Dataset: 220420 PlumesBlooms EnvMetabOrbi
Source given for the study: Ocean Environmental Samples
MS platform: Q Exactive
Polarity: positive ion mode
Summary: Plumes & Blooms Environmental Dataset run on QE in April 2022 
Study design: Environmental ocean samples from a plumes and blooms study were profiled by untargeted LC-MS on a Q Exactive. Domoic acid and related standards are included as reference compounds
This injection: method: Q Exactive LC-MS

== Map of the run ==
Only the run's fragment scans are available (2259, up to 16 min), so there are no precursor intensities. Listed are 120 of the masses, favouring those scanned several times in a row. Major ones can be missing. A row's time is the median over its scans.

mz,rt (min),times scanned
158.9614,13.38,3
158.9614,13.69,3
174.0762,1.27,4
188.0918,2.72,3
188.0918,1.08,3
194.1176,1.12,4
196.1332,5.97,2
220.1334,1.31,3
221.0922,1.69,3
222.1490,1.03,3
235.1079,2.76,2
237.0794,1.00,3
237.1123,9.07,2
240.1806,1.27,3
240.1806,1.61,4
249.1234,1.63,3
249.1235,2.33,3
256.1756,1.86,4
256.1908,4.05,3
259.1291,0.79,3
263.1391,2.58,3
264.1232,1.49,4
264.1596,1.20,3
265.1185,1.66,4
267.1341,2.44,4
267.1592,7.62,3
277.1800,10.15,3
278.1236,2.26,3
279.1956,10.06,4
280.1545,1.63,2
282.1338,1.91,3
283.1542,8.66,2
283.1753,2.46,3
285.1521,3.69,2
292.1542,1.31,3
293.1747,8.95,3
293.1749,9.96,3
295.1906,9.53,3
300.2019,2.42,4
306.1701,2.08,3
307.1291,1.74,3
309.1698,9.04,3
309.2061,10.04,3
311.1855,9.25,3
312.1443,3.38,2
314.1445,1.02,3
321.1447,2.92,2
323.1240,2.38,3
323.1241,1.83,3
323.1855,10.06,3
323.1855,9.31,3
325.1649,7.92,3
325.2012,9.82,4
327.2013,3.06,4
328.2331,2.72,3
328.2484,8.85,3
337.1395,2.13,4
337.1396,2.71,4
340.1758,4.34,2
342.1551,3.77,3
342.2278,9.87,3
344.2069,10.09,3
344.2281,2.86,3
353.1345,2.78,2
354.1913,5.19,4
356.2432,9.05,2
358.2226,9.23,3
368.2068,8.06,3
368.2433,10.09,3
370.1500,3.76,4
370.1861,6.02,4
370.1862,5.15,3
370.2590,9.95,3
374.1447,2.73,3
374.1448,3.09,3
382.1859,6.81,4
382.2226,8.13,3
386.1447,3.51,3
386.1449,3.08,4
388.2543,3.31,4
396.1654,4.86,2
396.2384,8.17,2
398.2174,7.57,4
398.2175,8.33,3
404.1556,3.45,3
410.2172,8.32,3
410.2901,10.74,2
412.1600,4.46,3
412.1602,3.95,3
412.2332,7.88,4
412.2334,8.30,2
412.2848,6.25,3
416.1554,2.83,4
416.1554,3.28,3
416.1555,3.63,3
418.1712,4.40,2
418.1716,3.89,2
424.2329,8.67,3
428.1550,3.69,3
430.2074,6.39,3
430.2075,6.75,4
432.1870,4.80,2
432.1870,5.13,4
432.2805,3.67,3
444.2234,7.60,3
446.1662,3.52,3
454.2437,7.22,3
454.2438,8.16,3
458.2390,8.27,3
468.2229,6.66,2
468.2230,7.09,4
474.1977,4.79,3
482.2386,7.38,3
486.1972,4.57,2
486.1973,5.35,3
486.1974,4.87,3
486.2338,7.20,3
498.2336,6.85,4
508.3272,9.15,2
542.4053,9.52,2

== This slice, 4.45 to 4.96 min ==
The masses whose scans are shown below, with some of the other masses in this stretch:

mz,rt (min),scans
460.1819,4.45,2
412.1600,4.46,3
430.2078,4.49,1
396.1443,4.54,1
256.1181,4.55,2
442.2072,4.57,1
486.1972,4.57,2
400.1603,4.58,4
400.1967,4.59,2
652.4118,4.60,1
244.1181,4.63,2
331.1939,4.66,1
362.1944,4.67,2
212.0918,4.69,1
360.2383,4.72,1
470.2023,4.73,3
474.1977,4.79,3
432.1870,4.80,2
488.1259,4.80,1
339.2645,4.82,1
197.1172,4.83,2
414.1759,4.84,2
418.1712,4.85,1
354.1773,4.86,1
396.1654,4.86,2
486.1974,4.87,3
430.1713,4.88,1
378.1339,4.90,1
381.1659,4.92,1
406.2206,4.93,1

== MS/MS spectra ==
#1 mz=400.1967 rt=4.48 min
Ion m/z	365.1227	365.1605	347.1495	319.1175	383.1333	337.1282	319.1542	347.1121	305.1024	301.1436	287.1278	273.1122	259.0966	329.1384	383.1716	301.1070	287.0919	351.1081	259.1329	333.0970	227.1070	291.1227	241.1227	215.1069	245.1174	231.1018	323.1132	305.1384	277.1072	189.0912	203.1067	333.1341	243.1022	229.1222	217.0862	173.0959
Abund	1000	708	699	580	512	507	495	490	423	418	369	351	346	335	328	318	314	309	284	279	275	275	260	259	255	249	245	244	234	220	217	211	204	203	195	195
Ion C19H30NO8+, likely [M+NH4]+ of C19H26O8; structure open. Estimated probability 0.95.
Assigned peaks: 173.0959: C12H13O+; 189.0912: C12H13O2+; 203.1067: C13H15O2+; 215.1069: C14H15O2+; 217.0862: C13H13O3+; 241.1227: C16H17O2+; 259.1329: C16H19O3+; 273.1122: C16H17O4+; 287.0919: C16H15O5+; 287.1278: C17H19O4+; 291.1227: C16H19O5+; 301.1070: C17H17O5+; 301.1436: C18H21O4+; 305.1024: C16H17O6+; 305.1384: C17H21O5+; 319.1175: C17H19O6+; 319.1542: C18H23O5+; 323.1132: C16H19O7+; 329.1384: C19H21O5+; 333.1341: C18H21O6+; 337.1282: C17H21O7+; 347.1495: C19H23O6+ (2 H2O + NH3 lost); 365.1605: C19H25O7+ (H2O + NH3 lost)

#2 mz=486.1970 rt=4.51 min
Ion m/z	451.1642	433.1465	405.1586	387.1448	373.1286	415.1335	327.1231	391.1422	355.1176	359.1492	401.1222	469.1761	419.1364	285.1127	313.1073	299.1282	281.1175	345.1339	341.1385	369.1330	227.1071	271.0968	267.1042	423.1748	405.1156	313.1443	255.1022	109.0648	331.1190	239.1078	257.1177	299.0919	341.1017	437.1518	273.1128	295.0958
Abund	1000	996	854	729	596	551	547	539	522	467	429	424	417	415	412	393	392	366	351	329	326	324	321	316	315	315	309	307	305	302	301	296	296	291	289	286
Ion formula C22H32NO11+; adduct and structure open. Estimated probability 1.00.
Assigned peaks: 109.0648: C7H9O+; 227.1071: C15H15O2+; 239.1078: C16H15O2+; 255.1022: C16H15O3+; 257.1177: C16H17O3+; 267.1042: C20H13N+•; 273.1128: C16H17O4+; 313.1443: C19H21O4+; 327.1231: C19H19O5+; 341.1017: C19H17O6+; 341.1385: C20H21O5+; 345.1339: C19H21O6+; 355.1176: C20H19O6+; 359.1492: C20H23O6+; 369.1330: C21H21O6+; 373.1286: C20H21O7+; 387.1448: C21H23O7+; 423.1748: C17H29NO11+•

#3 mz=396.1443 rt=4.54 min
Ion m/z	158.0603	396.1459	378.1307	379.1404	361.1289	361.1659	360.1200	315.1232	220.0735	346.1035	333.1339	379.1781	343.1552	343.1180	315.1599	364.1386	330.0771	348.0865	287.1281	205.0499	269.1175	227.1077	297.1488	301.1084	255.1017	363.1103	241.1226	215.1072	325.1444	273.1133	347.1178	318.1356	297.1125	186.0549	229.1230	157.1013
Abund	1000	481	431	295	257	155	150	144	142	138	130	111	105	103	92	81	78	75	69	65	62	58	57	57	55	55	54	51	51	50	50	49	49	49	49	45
Ion C22H22NO6+, likely [M+H]+ of C22H21NO6; structure open.

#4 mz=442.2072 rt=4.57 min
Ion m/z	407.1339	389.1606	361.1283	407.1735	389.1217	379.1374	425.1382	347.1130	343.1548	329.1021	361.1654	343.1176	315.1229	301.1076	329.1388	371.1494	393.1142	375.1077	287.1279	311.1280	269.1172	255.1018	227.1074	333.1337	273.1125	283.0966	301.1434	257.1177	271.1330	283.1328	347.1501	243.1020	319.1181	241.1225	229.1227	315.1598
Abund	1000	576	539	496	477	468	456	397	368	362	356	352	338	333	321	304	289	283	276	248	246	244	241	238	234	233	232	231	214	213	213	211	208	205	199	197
Ion C21H32NO9+, likely [M+NH4]+ of C21H28O9; structure open. Estimated probability 0.91.
Assigned peaks: 227.1074: C15H15O2+; 229.1227: C15H17O2+; 241.1225: C16H17O2+; 243.1020: C15H15O3+; 283.1328: C18H19O3+; 301.1434: C18H21O4+; 311.1280: C19H19O4+; 315.1229: C18H19O5+; 315.1598: C19H23O4+; 329.1021: C18H17O6+; 329.1388: C19H21O5+; 333.1337: C18H21O6+; 343.1176: C19H19O6+; 343.1548: C20H23O5+; 347.1130: C18H19O7+; 347.1501: C19H23O6+; 361.1283: C19H21O7+; 361.1654: C20H25O6+; 371.1494: C21H23O6+; 389.1606: C21H25O7+ (2 H2O + NH3 lost)

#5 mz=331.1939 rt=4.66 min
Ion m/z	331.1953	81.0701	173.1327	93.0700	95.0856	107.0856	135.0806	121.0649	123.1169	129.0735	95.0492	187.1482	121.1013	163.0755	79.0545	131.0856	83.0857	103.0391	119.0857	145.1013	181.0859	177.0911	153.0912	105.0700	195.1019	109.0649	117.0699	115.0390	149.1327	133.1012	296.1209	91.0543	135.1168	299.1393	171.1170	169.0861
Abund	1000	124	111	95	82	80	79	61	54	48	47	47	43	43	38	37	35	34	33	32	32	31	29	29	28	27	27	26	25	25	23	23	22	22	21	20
Formula candidates: C17H31O4S+ 0.54. The first would be C17H30O4S as [M+H]+. Under C17H31O4S+: fragment formulas: 195.1019 C11H15O3+, 187.1482 C14H19+, 181.0859 C10H13O3+, 177.0911 C11H13O2+, 173.1327 C13H17+, 171.1170 C13H15+, 169.0861 C9H13O3+, 163.0755 C10H11O2+, 153.0912 C9H13O2+, 149.1327 C11H17+, 145.1013 C11H13+, 135.1168 C10H15+, 135.0806 C9H11O+, 133.1012 C10H13+, 131.0856 C10H11+, 129.0735 C7H13S+, 123.1169 C9H15+, 121.1013 C9H13+, 121.0649 C8H9O+, 119.0857 C9H11+, 117.0699 C9H9+, 115.0390 C5H7O3+, 109.0649 C7H9O+, 107.0856 C8H11+, 105.0700 C8H9+, 103.0391 C4H7O3+, 95.0856 C7H11+, 95.0492 C6H7O+, 93.0700 C7H9+, 91.0543 C7H7+, 83.0857 C6H11+, 81.0701 C6H9+, 79.0545 C6H7+. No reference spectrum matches.

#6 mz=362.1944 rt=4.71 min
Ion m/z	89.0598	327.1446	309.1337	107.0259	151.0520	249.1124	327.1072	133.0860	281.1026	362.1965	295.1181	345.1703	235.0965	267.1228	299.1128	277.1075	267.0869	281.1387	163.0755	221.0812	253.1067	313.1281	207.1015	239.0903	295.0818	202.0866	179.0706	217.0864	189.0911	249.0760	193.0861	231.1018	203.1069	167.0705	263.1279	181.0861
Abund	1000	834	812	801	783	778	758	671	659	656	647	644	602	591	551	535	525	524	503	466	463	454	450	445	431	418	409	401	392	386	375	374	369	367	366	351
Likely calcium adduct ion: CaC12H33N3O5Na+. Estimated probability 0.67.

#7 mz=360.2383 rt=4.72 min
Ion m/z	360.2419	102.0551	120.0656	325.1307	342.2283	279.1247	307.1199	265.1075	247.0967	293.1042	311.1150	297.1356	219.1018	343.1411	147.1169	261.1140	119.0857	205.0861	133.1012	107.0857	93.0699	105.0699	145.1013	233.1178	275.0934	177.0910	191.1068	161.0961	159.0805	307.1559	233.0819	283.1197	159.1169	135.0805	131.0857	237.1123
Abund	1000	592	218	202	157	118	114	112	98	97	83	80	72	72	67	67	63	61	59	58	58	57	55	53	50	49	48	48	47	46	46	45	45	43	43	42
Mass differences fit H2O to 342.2283. Small ions: 159.1169 C12H15+, 147.1169 C11H15+, 145.1013 C11H13+, 135.0805 C9H11O+, 133.1012 C10H13+, 131.0857 C10H11+, 120.0656 C4H10NO3+, 119.0857 C9H11+, 107.0857 C8H11+, 105.0699 C8H9+, 102.0551 C4H8NO2+, 93.0699 C7H9+. No confident formula. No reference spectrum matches.

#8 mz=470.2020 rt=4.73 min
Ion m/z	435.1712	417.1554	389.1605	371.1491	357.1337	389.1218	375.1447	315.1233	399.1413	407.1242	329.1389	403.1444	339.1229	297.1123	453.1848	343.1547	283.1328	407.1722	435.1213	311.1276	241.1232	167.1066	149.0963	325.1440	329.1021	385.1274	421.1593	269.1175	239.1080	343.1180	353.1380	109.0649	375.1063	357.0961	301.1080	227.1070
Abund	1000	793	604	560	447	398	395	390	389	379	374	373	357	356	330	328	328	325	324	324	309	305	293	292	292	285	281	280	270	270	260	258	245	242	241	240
Ion C22H32NO10+, likely [M+NH4]+ of C22H28O10; structure open. Estimated probability 0.92.
Assigned peaks: 109.0649: C7H9O+; 149.0963: C10H13O+; 167.1066: C10H15O2+; 227.1070: C15H15O2+; 241.1232: C16H17O2+; 311.1276: C19H19O4+; 325.1440: C20H21O4+; 329.1389: C19H21O5+; 339.1229: C20H19O5+; 343.1180: C19H19O6+; 343.1547: C20H23O5+; 353.1380: C21H21O5+; 357.1337: C20H21O6+; 371.1491: C21H23O6+; 375.1447: C20H23O7+; 389.1605: C21H25O7+; 417.1554: C22H25O8+ (2 H2O + NH3 lost)

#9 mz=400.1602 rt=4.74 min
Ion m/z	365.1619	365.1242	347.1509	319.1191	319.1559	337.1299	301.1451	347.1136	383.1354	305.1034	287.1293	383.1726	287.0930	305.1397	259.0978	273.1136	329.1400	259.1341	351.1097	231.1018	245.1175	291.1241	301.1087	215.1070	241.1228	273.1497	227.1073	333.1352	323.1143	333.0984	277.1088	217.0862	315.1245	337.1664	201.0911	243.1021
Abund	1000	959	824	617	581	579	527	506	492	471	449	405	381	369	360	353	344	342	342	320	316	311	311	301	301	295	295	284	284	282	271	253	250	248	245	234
Ion C18H26NO9+, likely [M+NH4]+ of C18H22O9; structure open.

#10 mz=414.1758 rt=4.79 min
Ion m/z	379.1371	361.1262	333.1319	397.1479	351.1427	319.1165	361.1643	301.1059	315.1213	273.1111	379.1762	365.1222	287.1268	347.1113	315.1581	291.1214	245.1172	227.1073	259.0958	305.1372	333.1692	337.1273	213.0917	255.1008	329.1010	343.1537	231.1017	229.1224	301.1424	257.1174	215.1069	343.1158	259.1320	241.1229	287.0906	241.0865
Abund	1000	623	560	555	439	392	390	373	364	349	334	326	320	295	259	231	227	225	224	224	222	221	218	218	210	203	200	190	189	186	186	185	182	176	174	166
Ion C19H28NO9+, likely [M+NH4]+ of C19H24O9; structure open.

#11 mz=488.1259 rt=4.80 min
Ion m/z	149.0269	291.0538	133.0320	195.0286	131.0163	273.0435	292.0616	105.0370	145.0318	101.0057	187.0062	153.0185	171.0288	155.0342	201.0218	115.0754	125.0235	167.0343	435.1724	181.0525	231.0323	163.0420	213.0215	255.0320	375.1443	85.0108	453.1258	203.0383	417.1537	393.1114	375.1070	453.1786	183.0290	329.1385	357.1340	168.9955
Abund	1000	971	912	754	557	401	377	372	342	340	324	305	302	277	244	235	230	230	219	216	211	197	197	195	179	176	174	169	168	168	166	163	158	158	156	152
Small ions: 171.0288 C7H7O5+, 155.0342 C7H7O4+, 125.0235 C6H5O3+, 115.0754 C6H11O2+. Formula candidates: C17H30NO11S2+ 0.13. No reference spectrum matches.

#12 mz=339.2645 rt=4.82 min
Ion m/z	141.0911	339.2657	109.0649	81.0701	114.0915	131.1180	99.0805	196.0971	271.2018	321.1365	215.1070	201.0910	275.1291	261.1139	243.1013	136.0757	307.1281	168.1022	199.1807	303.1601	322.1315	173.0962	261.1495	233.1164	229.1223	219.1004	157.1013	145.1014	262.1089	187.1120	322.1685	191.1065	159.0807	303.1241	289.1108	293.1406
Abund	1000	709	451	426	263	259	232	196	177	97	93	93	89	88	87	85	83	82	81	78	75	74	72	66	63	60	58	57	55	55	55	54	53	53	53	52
Best ion formula, uncertain: C19H35N2O3+. Estimated probability 0.72.
Assigned peaks: 81.0701: C6H9+; 99.0805: C6H11O+; 109.0649: C7H9O+; 114.0915: C6H12NO+; 131.1180: C6H15N2O+; 136.0757: C8H10NO+; 141.0911: C8H13O2+; 145.1014: C11H13+; 157.1013: C12H13+; 159.0807: C11H11O+; 168.1022: C9H14NO2+; 173.0962: C12H13O+; 196.0971: C10H14NO3+; 199.1807: C11H23N2O+; 271.2018: C14H27N2O3+ (C5H8 lost); 339.2657: precursor

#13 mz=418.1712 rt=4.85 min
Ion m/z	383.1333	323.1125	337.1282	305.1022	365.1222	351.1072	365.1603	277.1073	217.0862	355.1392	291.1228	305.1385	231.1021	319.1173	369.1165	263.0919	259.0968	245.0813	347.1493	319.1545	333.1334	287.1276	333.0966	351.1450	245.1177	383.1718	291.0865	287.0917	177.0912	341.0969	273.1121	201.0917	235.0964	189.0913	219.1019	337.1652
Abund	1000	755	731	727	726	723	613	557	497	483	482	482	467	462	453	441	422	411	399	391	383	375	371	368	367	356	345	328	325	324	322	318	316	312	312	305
Ion C18H28NO10+, likely [M+NH4]+ of C18H24O10; structure open. Estimated probability 0.88.
Assigned peaks: 177.0912: C11H13O2+; 189.0913: C12H13O2+; 201.0917: C13H13O2+; 217.0862: C13H13O3+; 219.1019: C13H15O3+; 235.0964: C13H15O4+; 245.1177: C15H17O3+; 259.0968: C15H15O4+; 273.1121: C16H17O4+; 277.1073: C15H17O5+; 287.0917: C16H15O5+; 287.1276: C17H19O4+; 291.0865: C15H15O6+; 291.1228: C16H19O5+; 305.1022: C16H17O6+; 305.1385: C17H21O5+; 319.1173: C17H19O6+; 323.1125: C16H19O7+; 333.0966: C17H17O7+; 337.1282: C17H21O7+; 351.1072: C17H19O8+; 355.1392: C17H23O8+ (CH5NO2 lost); 383.1333: C18H23O9+ (H2O + NH3 lost)

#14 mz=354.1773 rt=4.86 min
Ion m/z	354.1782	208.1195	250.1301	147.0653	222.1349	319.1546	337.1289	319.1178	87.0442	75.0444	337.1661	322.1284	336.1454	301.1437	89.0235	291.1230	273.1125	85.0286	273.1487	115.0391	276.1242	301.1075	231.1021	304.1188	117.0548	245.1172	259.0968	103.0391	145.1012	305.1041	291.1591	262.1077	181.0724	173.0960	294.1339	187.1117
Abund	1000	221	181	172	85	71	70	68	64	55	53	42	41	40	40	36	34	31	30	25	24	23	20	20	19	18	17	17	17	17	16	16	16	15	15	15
Mass differences fit C5H8O4 to 222.1349, C6H10O4 to 208.1195. Small ions: 147.0653 C6H11O4+, 145.1012 C11H13+, 117.0548 C5H9O3+, 115.0391 C5H7O3+, 103.0391 C4H7O3+, 89.0235 C3H5O3+, 87.0442 C4H7O2+, 85.0286 C4H5O2+, 75.0444 C3H7O2+. No confident formula. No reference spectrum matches.

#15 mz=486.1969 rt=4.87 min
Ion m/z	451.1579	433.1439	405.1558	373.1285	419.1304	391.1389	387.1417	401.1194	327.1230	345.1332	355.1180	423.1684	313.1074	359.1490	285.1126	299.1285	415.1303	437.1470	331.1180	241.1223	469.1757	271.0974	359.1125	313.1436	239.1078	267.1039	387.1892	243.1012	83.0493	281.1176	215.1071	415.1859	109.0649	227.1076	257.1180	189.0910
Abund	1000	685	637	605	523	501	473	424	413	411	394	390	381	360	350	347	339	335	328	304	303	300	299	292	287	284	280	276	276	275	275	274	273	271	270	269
Ion formula C22H32NO11+; adduct and structure open. Estimated probability 1.00.
Assigned peaks: 83.0493: C5H7O+; 109.0649: C7H9O+; 189.0910: C12H13O2+; 215.1071: C14H15O2+; 227.1076: C15H15O2+; 239.1078: C16H15O2+; 241.1223: C16H17O2+; 243.1012: C15H15O3+; 257.1180: C16H17O3+; 267.1039: C20H13N+•; 313.1436: C19H21O4+; 327.1230: C19H19O5+; 345.1332: C19H21O6+; 355.1180: C20H19O6+; 359.1125: C19H19O7+; 359.1490: C20H23O6+; 373.1285: C20H21O7+; 387.1892: C18H29NO8+•; 391.1389: C20H23O8+; 405.1558: C21H25O8+

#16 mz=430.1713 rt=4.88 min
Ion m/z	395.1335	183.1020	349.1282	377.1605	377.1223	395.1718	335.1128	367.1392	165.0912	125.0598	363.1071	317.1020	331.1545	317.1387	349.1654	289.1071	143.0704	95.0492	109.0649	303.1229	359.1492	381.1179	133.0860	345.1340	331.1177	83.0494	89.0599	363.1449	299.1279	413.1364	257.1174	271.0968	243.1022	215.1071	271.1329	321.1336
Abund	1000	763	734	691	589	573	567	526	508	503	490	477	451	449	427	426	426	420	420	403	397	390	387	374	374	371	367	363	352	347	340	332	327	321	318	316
Best ion formula, uncertain: C19H28NO10+. Estimated probability 0.80.
Assigned peaks: 83.0494: C5H7O+; 89.0599: C4H9O2+; 95.0492: C6H7O+; 109.0649: C7H9O+; 125.0598: C7H9O2+; 133.0860: C6H13O3+; 143.0704: C7H11O3+; 165.0912: C10H13O2+; 183.1020: C10H15O3+; 215.1071: C14H15O2+; 257.1174: C16H17O3+; 271.0968: C16H15O4+; 271.1329: C17H19O3+; 289.1071: C16H17O5+; 299.1279: C18H19O4+; 303.1229: C17H19O5+; 317.1020: C17H17O6+; 317.1387: C18H21O5+; 321.1336: C17H21O6+; 331.1177: C18H19O6+; 335.1128: C17H19O7+; 349.1282: C18H21O7+; 363.1071: C18H19O8+; 367.1392: C18H23O8+ (CH5NO2 lost); 377.1223: C19H21O8+ (2 H2O + NH3 lost); 381.1179: C18H21O9+; 395.1335: C19H23O9+ (H2O + NH3 lost)

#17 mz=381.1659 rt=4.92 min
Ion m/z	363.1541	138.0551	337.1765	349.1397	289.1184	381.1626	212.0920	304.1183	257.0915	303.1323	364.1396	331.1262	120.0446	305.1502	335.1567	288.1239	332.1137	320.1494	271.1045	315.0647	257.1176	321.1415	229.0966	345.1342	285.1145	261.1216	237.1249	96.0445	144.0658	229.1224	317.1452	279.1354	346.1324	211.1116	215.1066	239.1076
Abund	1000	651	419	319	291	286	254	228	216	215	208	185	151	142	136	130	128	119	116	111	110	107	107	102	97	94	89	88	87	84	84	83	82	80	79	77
Ion C18H25N2O7+, likely [M+H]+ of C18H24N2O7; structure open. Estimated probability 0.89.
Assigned peaks: 96.0445: C5H6NO+; 120.0446: C7H6NO+; 138.0551: C7H8NO2+; 144.0658: C6H10NO3+; 211.1116: C15H15O+; 212.0920: C10H14NO4+; 215.1066: C14H15O2+; 229.0966: C13H13N2O2+; 229.1224: C15H17O2+; 239.1076: C16H15O2+; 257.1176: C16H17O3+; 271.1045: C12H17NO6+•; 288.1239: C16H18NO4+ (C2H7NO3 lost); 289.1184: C15H17N2O4+ (C3H8O3 lost); 303.1323: C13H21NO7+•; 304.1183: C16H18NO5+ (C2H7NO2 lost); 305.1502: C16H21N2O4+ (C2H4O3 lost); 320.1494: C17H22NO5+ (CH3NO2 lost); 332.1137: C17H18NO6+; 337.1765: C17H25N2O5+ (CO2 lost); 349.1397: C17H21N2O6+ (CH4O lost); 364.1396: C18H22NO7+ (NH3 lost); 381.1626: precursor

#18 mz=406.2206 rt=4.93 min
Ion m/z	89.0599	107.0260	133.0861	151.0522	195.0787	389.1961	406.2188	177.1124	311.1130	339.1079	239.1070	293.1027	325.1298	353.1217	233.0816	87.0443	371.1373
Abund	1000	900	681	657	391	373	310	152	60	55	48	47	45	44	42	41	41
Tentatively OCCOCCOCCOCCOCCOCCOCCOCCCl (C16H33ClO8, [M+NH4]+). Estimated probability 0.67. Likely class: Organooxygen compounds.
Assigned peaks: 87.0443: C4H7O2+; 89.0599: C4H9O2+; 107.0260: C4H8ClO+; 133.0861: C6H13O3+; 151.0522: C6H12ClO2+; 177.1124: C8H17O4+; 195.0787: C8H16ClO3+; 406.2188: precursor
Structure candidates for C16H33ClO8 [M+NH4]+, most likely first: OCCOCCOCCOCCOCCOCCOCCOCCCl, p=67%; other, p=33%

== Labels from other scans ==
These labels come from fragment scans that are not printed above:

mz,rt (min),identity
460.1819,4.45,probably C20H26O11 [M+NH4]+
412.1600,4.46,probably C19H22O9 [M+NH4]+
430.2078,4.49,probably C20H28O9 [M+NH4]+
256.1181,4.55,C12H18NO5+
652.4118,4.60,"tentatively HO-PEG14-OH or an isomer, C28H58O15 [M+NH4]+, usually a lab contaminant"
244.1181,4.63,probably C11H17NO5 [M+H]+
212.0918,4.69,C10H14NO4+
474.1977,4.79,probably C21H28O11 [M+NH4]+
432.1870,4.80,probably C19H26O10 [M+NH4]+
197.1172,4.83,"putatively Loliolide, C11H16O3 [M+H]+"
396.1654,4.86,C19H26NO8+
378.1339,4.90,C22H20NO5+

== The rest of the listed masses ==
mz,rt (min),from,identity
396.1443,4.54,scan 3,probably C22H21NO6 [M+H]+
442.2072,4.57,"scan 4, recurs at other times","probably C21H28O9 [M+NH4]+ (perhaps background, or a peak's tail)"
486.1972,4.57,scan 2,C22H32NO11+
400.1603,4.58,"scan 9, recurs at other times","probably C18H22O9 [M+NH4]+ (perhaps background, or a peak's tail)"
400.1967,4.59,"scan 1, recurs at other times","probably C19H26O8 [M+NH4]+ (perhaps background, or a peak's tail)"
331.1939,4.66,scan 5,unknown
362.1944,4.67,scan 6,probably a calcium adduct ion
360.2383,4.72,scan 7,unknown
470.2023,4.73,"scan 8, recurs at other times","probably C22H28O10 [M+NH4]+ (perhaps background, or a peak's tail)"
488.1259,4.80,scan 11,unknown
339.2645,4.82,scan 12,tentatively C19H35N2O3+
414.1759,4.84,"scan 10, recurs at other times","probably C19H24O9 [M+NH4]+ (perhaps background, or a peak's tail)"
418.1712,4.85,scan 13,probably C18H24O10 [M+NH4]+
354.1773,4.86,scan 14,unknown
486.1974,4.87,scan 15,C22H32NO11+
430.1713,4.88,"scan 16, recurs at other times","tentatively C19H28NO10+ (perhaps background, or a peak's tail)"
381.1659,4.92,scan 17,probably C18H24N2O7 [M+H]+
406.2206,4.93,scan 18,"tentatively OCCOCCOCCOCCOCCOCCOCCOCCCl, C16H33ClO8 [M+NH4]+, usually a lab contaminant"